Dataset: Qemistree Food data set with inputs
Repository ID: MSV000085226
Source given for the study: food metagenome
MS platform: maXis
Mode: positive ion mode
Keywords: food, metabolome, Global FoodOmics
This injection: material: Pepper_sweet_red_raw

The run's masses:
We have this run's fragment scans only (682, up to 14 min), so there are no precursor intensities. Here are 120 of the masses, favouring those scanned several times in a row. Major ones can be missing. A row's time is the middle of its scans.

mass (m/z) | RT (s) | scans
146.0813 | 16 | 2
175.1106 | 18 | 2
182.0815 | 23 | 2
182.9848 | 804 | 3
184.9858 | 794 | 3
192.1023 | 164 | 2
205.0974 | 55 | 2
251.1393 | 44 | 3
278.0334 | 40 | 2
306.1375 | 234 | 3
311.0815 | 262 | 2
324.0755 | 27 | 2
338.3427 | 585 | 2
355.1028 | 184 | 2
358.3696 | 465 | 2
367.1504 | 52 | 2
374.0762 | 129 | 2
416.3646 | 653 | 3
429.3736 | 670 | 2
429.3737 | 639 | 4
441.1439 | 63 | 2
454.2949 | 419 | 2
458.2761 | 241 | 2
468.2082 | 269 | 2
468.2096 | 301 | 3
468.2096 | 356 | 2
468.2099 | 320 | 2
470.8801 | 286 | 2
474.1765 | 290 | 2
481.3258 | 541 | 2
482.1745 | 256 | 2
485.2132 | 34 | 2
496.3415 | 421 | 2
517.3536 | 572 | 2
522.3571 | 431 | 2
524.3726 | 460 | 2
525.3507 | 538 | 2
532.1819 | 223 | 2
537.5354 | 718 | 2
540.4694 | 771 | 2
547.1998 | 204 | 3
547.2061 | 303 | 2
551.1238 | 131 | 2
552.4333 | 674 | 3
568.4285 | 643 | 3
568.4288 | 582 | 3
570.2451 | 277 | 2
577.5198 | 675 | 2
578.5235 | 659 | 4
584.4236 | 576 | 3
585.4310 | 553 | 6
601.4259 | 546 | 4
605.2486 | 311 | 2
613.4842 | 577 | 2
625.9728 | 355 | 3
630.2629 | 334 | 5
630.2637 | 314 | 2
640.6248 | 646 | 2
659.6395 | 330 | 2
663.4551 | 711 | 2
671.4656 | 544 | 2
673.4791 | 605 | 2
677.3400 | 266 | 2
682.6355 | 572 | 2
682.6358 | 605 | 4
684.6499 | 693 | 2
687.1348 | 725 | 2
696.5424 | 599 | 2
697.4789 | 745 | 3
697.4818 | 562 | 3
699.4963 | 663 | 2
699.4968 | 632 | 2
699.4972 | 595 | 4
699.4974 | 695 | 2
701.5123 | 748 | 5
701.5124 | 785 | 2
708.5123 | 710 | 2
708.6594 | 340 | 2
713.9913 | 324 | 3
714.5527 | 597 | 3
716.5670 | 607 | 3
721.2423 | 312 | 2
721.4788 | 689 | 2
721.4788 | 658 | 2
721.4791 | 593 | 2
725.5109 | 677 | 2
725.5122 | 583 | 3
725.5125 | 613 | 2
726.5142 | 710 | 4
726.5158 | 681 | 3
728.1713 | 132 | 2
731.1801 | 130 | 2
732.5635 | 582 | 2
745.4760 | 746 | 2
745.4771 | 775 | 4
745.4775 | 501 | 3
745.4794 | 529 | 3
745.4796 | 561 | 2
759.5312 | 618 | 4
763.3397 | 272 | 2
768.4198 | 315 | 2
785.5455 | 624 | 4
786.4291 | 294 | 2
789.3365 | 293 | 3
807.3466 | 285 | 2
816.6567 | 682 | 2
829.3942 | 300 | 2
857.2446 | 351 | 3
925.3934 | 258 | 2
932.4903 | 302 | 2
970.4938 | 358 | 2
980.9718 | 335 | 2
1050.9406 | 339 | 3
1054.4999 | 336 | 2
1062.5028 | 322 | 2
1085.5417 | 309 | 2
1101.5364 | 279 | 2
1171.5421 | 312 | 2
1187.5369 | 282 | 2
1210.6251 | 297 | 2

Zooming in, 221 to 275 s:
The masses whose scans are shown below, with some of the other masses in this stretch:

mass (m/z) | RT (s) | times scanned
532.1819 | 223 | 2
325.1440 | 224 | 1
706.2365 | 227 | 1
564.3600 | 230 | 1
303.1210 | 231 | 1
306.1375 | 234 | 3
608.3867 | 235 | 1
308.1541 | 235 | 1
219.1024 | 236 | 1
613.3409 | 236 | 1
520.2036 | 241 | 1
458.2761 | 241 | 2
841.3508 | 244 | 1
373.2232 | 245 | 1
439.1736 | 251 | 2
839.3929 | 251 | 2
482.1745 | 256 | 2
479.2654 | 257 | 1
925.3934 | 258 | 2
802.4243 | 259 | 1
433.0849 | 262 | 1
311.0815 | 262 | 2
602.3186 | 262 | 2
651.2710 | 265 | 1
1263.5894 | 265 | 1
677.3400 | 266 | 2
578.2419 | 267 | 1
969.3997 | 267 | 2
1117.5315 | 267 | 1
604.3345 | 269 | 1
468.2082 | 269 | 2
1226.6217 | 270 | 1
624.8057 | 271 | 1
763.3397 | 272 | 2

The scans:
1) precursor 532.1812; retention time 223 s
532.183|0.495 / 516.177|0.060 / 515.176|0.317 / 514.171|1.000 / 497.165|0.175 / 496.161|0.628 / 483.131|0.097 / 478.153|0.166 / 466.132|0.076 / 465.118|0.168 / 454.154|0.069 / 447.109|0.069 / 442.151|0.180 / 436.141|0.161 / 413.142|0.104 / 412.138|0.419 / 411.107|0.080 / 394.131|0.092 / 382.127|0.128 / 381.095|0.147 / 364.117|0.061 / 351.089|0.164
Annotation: Ion C26H30NO11+, likely [M+H]+ of C26H29NO11; structure open. Estimated probability 0.97.
Peak assignments: 351.089: C23H13NO3+•; 382.127: C18H22O9+•; 411.107: C22H19O8+; 412.138: C22H22NO7+; 436.141: C24H22NO7+; 442.151: C23H24NO8+; 447.109: C25H19O8+; 465.118: C25H21O9+; 483.131: C25H23O10+; 496.161: C26H26NO9+; 514.171: C26H28NO10+; 532.183: C26H30NO11+ (precursor)

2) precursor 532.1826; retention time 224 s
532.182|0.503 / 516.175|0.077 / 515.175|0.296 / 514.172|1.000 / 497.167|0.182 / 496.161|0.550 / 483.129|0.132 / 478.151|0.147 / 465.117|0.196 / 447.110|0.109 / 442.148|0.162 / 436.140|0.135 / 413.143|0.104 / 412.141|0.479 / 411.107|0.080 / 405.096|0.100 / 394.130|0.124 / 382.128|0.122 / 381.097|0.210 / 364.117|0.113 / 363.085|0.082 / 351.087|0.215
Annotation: Composition C26H30NO11+; not identified further. Estimated probability 0.97.
Peak assignments: 351.087: C20H15O6+; 364.117: C18H20O8+•; 381.097: C21H17O7+; 382.128: C21H20NO6+; 394.130: C22H20NO6+; 405.096: C23H17O7+; 411.107: C22H19O8+; 412.141: C22H22NO7+; 436.140: C24H22NO7+; 442.148: C20H26O11+•; 447.110: C25H19O8+; 465.117: C25H21O9+; 478.151: C26H24NO8+; 483.129: C25H23O10+; 496.161: C26H26NO9+; 514.172: C26H28NO10+; 532.182: C26H30NO11+ (precursor)

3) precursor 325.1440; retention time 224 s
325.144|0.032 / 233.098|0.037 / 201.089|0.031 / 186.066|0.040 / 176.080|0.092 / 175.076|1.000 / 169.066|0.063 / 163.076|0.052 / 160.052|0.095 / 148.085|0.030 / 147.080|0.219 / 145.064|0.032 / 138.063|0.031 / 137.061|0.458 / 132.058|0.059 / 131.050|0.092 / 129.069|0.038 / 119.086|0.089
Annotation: Composition C20H21O4+; not identified further. Estimated probability 0.99.
Peak assignments: 119.086: C9H11+; 131.050: C9H7O+; 137.061: C8H9O2+; 147.080: C10H11O+; 163.076: C10H11O2+; 175.076: C11H11O2+; 325.144: C20H21O4+ (precursor)

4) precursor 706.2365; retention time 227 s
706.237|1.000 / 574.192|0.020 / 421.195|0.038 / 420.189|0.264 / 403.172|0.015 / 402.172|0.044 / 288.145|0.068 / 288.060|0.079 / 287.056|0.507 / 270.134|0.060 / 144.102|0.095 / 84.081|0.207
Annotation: Ion C33H40NO16+, likely [M+H]+ of C33H39NO16; structure open. Estimated probability 0.85. Likely class: Flavonoids.
Peak assignments: 84.081: C5H10N+; 144.102: C7H14NO2+; 270.134: C13H20NO5+; 287.056: C15H11O6+; 288.145: C13H22NO6+; 402.172: C25H24NO4+; 420.189: C18H30NO10+; 574.192: C28H32NO12+; 706.237: C33H40NO16+ (precursor)

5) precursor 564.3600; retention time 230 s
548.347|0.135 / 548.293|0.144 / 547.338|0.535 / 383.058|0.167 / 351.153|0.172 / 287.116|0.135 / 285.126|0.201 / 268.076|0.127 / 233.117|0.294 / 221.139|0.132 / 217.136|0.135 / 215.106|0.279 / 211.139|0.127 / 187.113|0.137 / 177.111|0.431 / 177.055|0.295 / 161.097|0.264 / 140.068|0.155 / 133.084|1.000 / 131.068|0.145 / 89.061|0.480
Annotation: Composition C24H54NO13+; not identified further.

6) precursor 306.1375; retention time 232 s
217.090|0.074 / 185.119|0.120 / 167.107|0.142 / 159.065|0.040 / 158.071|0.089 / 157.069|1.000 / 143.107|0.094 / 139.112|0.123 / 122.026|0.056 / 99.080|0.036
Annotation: Composition C13H24NO5S+; not identified further. Estimated probability 0.93. Likely class: Carboxylic acids and derivatives.
Peak assignments: 122.026: C3H8NO2S+; 139.112: C9H15O+; 143.107: C8H15O2+; 157.069: C8H13OS+; 159.065: C7H11O4+; 167.107: C10H15O2+; 217.090: C10H17O3S+

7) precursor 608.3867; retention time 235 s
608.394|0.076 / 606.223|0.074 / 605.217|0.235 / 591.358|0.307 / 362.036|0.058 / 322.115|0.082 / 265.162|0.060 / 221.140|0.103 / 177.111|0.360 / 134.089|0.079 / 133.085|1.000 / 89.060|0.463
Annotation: Tentative composition C26H58NO14+. This spectrum alone may not be enough to confirm it.

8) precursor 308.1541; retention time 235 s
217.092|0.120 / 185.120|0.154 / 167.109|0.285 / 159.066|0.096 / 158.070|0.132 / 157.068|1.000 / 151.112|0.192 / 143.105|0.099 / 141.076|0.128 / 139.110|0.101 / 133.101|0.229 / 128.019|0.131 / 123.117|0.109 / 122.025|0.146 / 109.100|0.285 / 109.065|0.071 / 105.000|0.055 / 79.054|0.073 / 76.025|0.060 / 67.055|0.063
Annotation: Small ions: 151.112 C10H15O+, 123.117 C9H15+, 109.065 C7H9O+, 79.054 C6H7+.

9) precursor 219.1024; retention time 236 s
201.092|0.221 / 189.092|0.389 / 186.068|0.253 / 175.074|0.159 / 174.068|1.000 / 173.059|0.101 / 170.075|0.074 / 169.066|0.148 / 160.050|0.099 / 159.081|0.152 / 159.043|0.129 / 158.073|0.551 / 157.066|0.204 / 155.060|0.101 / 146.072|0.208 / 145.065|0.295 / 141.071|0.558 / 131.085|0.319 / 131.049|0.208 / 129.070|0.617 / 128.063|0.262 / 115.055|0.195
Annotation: Composition C13H15O3+; not identified further. Estimated probability 1.00.
Peak assignments: 128.063: C10H8+•; 129.070: C10H9+; 131.049: C9H7O+; 131.085: C10H11+; 141.071: C11H9+; 145.065: C10H9O+; 157.066: C11H9O+; 158.073: C11H10O+•; 159.081: C11H11O+; 169.066: C12H9O+; 173.059: C11H9O2+; 174.068: C11H10O2+•; 186.068: C12H10O2+•; 189.092: C12H13O2+; 201.092: C13H13O2+

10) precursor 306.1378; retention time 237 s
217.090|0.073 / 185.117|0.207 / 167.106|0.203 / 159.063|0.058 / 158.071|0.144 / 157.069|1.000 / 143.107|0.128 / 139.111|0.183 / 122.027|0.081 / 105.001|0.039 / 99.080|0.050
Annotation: Composition C13H24NO5S+; not identified further. Estimated probability 0.93. Likely class: Carboxylic acids and derivatives.
Peak assignments: 99.080: C6H11O+; 122.027: C3H8NO2S+; 139.111: C9H15O+; 143.107: C8H15O2+; 157.069: C8H13OS+; 167.106: C10H15O2+; 185.117: C10H17O3+; 217.090: C10H17O3S+

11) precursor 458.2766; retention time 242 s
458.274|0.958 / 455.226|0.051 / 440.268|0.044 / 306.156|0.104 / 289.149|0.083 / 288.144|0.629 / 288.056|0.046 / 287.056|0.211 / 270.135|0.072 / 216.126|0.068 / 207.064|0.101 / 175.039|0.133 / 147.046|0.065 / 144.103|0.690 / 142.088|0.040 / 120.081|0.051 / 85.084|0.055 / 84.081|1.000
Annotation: Small ions: 120.081 C8H10N+, 84.081 C5H10N+.

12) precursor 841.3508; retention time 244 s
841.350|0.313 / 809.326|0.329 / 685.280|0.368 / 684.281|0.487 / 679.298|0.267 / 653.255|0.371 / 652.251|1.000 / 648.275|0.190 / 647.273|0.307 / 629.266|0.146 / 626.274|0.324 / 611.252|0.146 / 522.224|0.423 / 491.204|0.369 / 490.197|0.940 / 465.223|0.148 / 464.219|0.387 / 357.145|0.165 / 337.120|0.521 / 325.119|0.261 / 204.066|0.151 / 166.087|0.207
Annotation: Tentatively COC(=O)C1C(=O)c2c([nH]c(Cc3[nH]c(C=O)c(C)c3CCOC3OC(CO)C(O)C(O)C3O)c2C)C1c1[nH]c(CC2NC(=O)C(C(O)CO)=C2C)c(C)c1CCC(=O)O or a related isomer (C41H52N4O15, [M+H]+). Estimated probability 0.69. Likely class: Tetrapyrroles and derivatives.
Peak assignments: 166.087: C9H12NO2+; 204.066: C11H10NO3+; 325.119: C18H17N2O4+; 357.145: C19H21N2O5+; 464.219: C26H30N3O5+; 490.197: C27H28N3O6+; 491.204: C24H31N2O9+; 522.224: C28H32N3O7+; 652.251: C33H38N3O11+; 679.298: C35H43N4O10+; 809.326: C40H49N4O14+; 841.350: C41H53N4O15+ (precursor)

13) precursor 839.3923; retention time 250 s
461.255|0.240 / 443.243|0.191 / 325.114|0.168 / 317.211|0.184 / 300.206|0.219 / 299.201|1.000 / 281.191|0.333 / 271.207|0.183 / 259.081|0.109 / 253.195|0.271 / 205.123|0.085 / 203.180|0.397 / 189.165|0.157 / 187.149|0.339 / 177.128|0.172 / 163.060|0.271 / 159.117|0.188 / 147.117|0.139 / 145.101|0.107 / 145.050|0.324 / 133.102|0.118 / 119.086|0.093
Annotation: Ion C38H63O20+, likely [M+H]+ of C38H62O20; structure open. Estimated probability 0.84. Likely class: Prenol lipids.
Peak assignments: 119.086: C9H11+; 133.102: C10H13+; 145.050: C6H9O4+; 145.101: C11H13+; 147.117: C11H15+; 159.117: C12H15+; 163.060: C6H11O5+; 177.128: C12H17O+; 187.149: C14H19+; 189.165: C14H21+; 203.180: C15H23+; 205.123: C13H17O2+; 253.195: C19H25+; 259.081: C11H15O7+; 271.207: C19H27O+; 281.191: C20H25O+; 299.201: C20H27O2+; 317.211: C20H29O3+; 325.114: C12H21O10+; 443.243: C26H35O6+; 461.255: C26H37O7+

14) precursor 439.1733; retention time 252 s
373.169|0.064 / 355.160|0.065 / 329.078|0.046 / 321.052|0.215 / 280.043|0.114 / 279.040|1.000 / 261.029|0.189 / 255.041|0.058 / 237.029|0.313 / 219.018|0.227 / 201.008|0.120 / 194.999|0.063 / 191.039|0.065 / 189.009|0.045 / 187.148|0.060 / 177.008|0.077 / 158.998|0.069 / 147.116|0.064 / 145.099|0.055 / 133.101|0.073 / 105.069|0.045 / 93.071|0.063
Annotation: Small ions: 133.101 C10H13+, 93.071 C7H9+.

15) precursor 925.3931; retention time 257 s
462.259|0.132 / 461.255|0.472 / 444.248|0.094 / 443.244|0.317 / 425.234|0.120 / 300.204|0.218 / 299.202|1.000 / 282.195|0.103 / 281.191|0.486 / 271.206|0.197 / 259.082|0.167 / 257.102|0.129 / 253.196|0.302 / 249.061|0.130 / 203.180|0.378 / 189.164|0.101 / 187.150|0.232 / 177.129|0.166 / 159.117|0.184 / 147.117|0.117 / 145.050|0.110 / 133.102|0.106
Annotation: Small ions: 159.117 C12H15+, 147.117 C11H15+, 133.102 C10H13+.

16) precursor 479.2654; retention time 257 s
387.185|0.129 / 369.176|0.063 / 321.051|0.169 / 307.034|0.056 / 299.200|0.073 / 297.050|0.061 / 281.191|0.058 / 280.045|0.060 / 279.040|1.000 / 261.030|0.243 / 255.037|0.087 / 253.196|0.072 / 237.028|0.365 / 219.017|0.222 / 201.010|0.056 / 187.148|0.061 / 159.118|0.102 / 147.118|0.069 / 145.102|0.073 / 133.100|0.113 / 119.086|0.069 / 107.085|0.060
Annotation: Small ions: 159.118 C12H15+, 119.086 C9H11+, 107.085 C8H11+.

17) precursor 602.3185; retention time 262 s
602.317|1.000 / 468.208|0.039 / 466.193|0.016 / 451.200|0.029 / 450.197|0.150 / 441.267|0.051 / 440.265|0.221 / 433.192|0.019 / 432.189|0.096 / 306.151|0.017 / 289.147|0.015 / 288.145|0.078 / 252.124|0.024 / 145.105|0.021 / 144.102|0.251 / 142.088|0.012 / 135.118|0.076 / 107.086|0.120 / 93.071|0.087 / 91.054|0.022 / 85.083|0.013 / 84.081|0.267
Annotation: Losses from the precursor: C6H10O5 to 440.265. Small ions: 144.102 C7H14NO2+, 135.118 C10H15+, 107.086 C8H11+, 93.071 C7H9+, 91.054 C7H7+, 84.081 C5H10N+.

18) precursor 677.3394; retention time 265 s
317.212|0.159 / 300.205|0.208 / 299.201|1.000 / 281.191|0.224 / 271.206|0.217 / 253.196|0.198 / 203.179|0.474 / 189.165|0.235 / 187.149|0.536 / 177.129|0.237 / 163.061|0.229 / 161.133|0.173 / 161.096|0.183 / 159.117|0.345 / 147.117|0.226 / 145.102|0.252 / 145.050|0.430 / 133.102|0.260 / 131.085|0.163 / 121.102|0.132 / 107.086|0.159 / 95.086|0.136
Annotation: Composition C32H53O15+; not identified further. Estimated probability 0.96.
Peak assignments: 95.086: C7H11+; 107.086: C8H11+; 121.102: C9H13+; 131.085: C10H11+; 133.102: C10H13+; 145.050: C6H9O4+; 145.102: C11H13+; 147.117: C11H15+; 159.117: C12H15+; 161.096: C11H13O+; 161.133: C12H17+; 187.149: C14H19+; 189.165: C14H21+; 203.179: C15H23+; 253.196: C19H25+; 271.206: C19H27O+; 281.191: C20H25O+; 299.201: C20H27O2+; 317.212: C20H29O3+

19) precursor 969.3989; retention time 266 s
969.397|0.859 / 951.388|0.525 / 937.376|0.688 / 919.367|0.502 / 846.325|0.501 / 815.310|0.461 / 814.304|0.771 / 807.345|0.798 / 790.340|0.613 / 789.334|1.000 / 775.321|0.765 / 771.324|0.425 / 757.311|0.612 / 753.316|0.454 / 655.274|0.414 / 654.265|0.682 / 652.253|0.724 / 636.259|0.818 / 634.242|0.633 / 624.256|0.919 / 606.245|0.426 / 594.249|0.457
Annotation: Ion C47H61N4O18+, likely [M+H]+ of C47H60N4O18; structure open. Estimated probability 0.84. Likely class: Tetrapyrroles and derivatives. This scan alone may not settle the call.
Peak assignments: 594.249: C36H36NO7+; 606.245: C32H36N3O9+; 624.256: C32H38N3O10+; 634.242: C33H36N3O10+; 654.265: C33H40N3O11+; 790.340: C38H52N3O15+; 814.304: C39H48N3O16+; 815.310: C39H49N3O16+•; 846.325: C44H50N2O15+•; 937.376: C46H57N4O17+; 951.388: C47H59N4O17+; 969.397: C47H61N4O18+ (precursor)

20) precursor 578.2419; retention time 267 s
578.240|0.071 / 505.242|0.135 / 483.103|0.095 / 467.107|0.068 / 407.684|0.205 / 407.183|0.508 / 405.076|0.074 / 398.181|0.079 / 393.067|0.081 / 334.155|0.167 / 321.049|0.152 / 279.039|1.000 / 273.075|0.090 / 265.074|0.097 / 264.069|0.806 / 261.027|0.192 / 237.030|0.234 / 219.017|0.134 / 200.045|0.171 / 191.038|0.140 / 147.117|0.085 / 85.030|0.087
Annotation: Small ions: 147.117 C11H15+.

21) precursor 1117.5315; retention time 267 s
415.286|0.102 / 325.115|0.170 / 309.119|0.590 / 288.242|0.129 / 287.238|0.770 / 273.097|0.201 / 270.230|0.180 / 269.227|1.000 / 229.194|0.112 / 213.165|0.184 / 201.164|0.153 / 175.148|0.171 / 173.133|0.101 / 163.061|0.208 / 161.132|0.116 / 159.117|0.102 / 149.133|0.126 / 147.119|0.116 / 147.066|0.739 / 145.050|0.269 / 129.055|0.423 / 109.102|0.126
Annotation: Small ions: 173.133 C13H17+, 161.132 C12H17+, 159.117 C12H15+, 149.133 C11H17+, 129.055 C6H9O3+, 109.102 C8H13+.

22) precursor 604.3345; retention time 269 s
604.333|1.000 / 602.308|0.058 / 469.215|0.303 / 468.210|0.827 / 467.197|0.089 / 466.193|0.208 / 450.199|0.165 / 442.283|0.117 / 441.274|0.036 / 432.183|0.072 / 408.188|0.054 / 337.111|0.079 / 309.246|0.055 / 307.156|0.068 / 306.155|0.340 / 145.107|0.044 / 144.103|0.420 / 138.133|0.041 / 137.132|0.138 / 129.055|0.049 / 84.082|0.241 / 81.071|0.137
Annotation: Small ions: 144.103 C7H14NO2+, 129.055 C6H9O3+, 84.082 C5H10N+.

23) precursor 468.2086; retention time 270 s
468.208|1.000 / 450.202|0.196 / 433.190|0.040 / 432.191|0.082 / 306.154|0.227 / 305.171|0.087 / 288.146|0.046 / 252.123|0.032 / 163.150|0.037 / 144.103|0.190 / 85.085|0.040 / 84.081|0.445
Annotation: Losses from the precursor: C6H12O6 to 288.146, C12H20O10 to 144.103. Small ions: 84.081 C5H10N+.

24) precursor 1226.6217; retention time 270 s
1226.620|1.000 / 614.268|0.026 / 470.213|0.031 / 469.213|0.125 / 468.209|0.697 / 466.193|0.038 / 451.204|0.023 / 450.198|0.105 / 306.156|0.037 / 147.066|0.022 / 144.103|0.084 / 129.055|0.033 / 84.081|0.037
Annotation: Small ions: 144.103 C7H14NO2+, 84.081 C5H10N+.

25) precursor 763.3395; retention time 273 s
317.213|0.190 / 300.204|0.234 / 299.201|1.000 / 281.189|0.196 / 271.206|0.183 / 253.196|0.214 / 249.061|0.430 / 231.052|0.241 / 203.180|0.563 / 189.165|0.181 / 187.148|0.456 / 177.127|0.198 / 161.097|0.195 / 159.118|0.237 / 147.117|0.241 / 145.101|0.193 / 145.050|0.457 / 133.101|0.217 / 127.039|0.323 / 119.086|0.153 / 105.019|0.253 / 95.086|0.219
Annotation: Composition C35H55O18+; not identified further. Estimated probability 0.91.
Peak assignments: 95.086: C7H11+; 105.019: C3H5O4+; 119.086: C9H11+; 127.039: C6H7O3+; 133.101: C10H13+; 145.050: C6H9O4+; 145.101: C11H13+; 147.117: C11H15+; 159.118: C12H15+; 161.097: C11H13O+; 177.127: C12H17O+; 187.148: C14H19+; 189.165: C14H21+; 203.180: C15H23+; 249.061: C9H13O8+; 253.196: C19H25+; 271.206: C19H27O+; 299.201: C20H27O2+; 317.213: C20H29O3+

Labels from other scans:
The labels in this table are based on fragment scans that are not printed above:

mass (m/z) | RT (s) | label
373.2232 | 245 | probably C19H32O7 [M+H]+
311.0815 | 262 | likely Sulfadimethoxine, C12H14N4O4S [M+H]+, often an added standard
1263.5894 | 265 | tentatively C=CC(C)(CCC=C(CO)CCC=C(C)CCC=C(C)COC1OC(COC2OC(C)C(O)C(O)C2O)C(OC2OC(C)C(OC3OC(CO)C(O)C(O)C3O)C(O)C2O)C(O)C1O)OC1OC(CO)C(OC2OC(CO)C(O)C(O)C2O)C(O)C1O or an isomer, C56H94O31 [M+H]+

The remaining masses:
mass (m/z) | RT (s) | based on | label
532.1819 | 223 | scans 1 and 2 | probably C26H29NO11 [M+H]+
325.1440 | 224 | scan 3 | C20H21O4+
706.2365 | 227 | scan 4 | probably C33H39NO16 [M+H]+
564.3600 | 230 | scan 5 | probably C24H54NO13+
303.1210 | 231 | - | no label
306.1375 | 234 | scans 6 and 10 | C13H24NO5S+
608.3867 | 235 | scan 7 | tentatively C26H58NO14+
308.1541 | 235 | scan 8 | no label
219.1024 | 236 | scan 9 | C13H15O3+
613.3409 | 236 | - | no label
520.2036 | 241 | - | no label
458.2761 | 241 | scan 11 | no label
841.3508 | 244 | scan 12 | tentatively COC(=O)C1C(=O)c2c([nH]c(Cc3[nH]c(C=O)c(C)c3CCOC3OC(CO)C(O)C(O)C3O)c2C)C1c1[nH]c(CC2NC(=O)C(C(O)CO)=C2C)c(C)c1CCC(=O)O or an isomer, C41H52N4O15 [M+H]+
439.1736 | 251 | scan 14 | no label
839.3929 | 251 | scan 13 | probably C38H62O20 [M+H]+
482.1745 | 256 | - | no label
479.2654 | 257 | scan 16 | no label
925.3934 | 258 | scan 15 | no label
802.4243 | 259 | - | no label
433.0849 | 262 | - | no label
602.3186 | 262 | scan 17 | no label
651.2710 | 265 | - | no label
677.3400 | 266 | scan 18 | C32H53O15+
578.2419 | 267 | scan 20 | no label
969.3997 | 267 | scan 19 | probably C47H60N4O18 [M+H]+
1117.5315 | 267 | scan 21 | no label
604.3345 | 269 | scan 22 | no label
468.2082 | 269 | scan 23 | no label
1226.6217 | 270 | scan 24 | no label
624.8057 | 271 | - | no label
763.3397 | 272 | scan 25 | C35H55O18+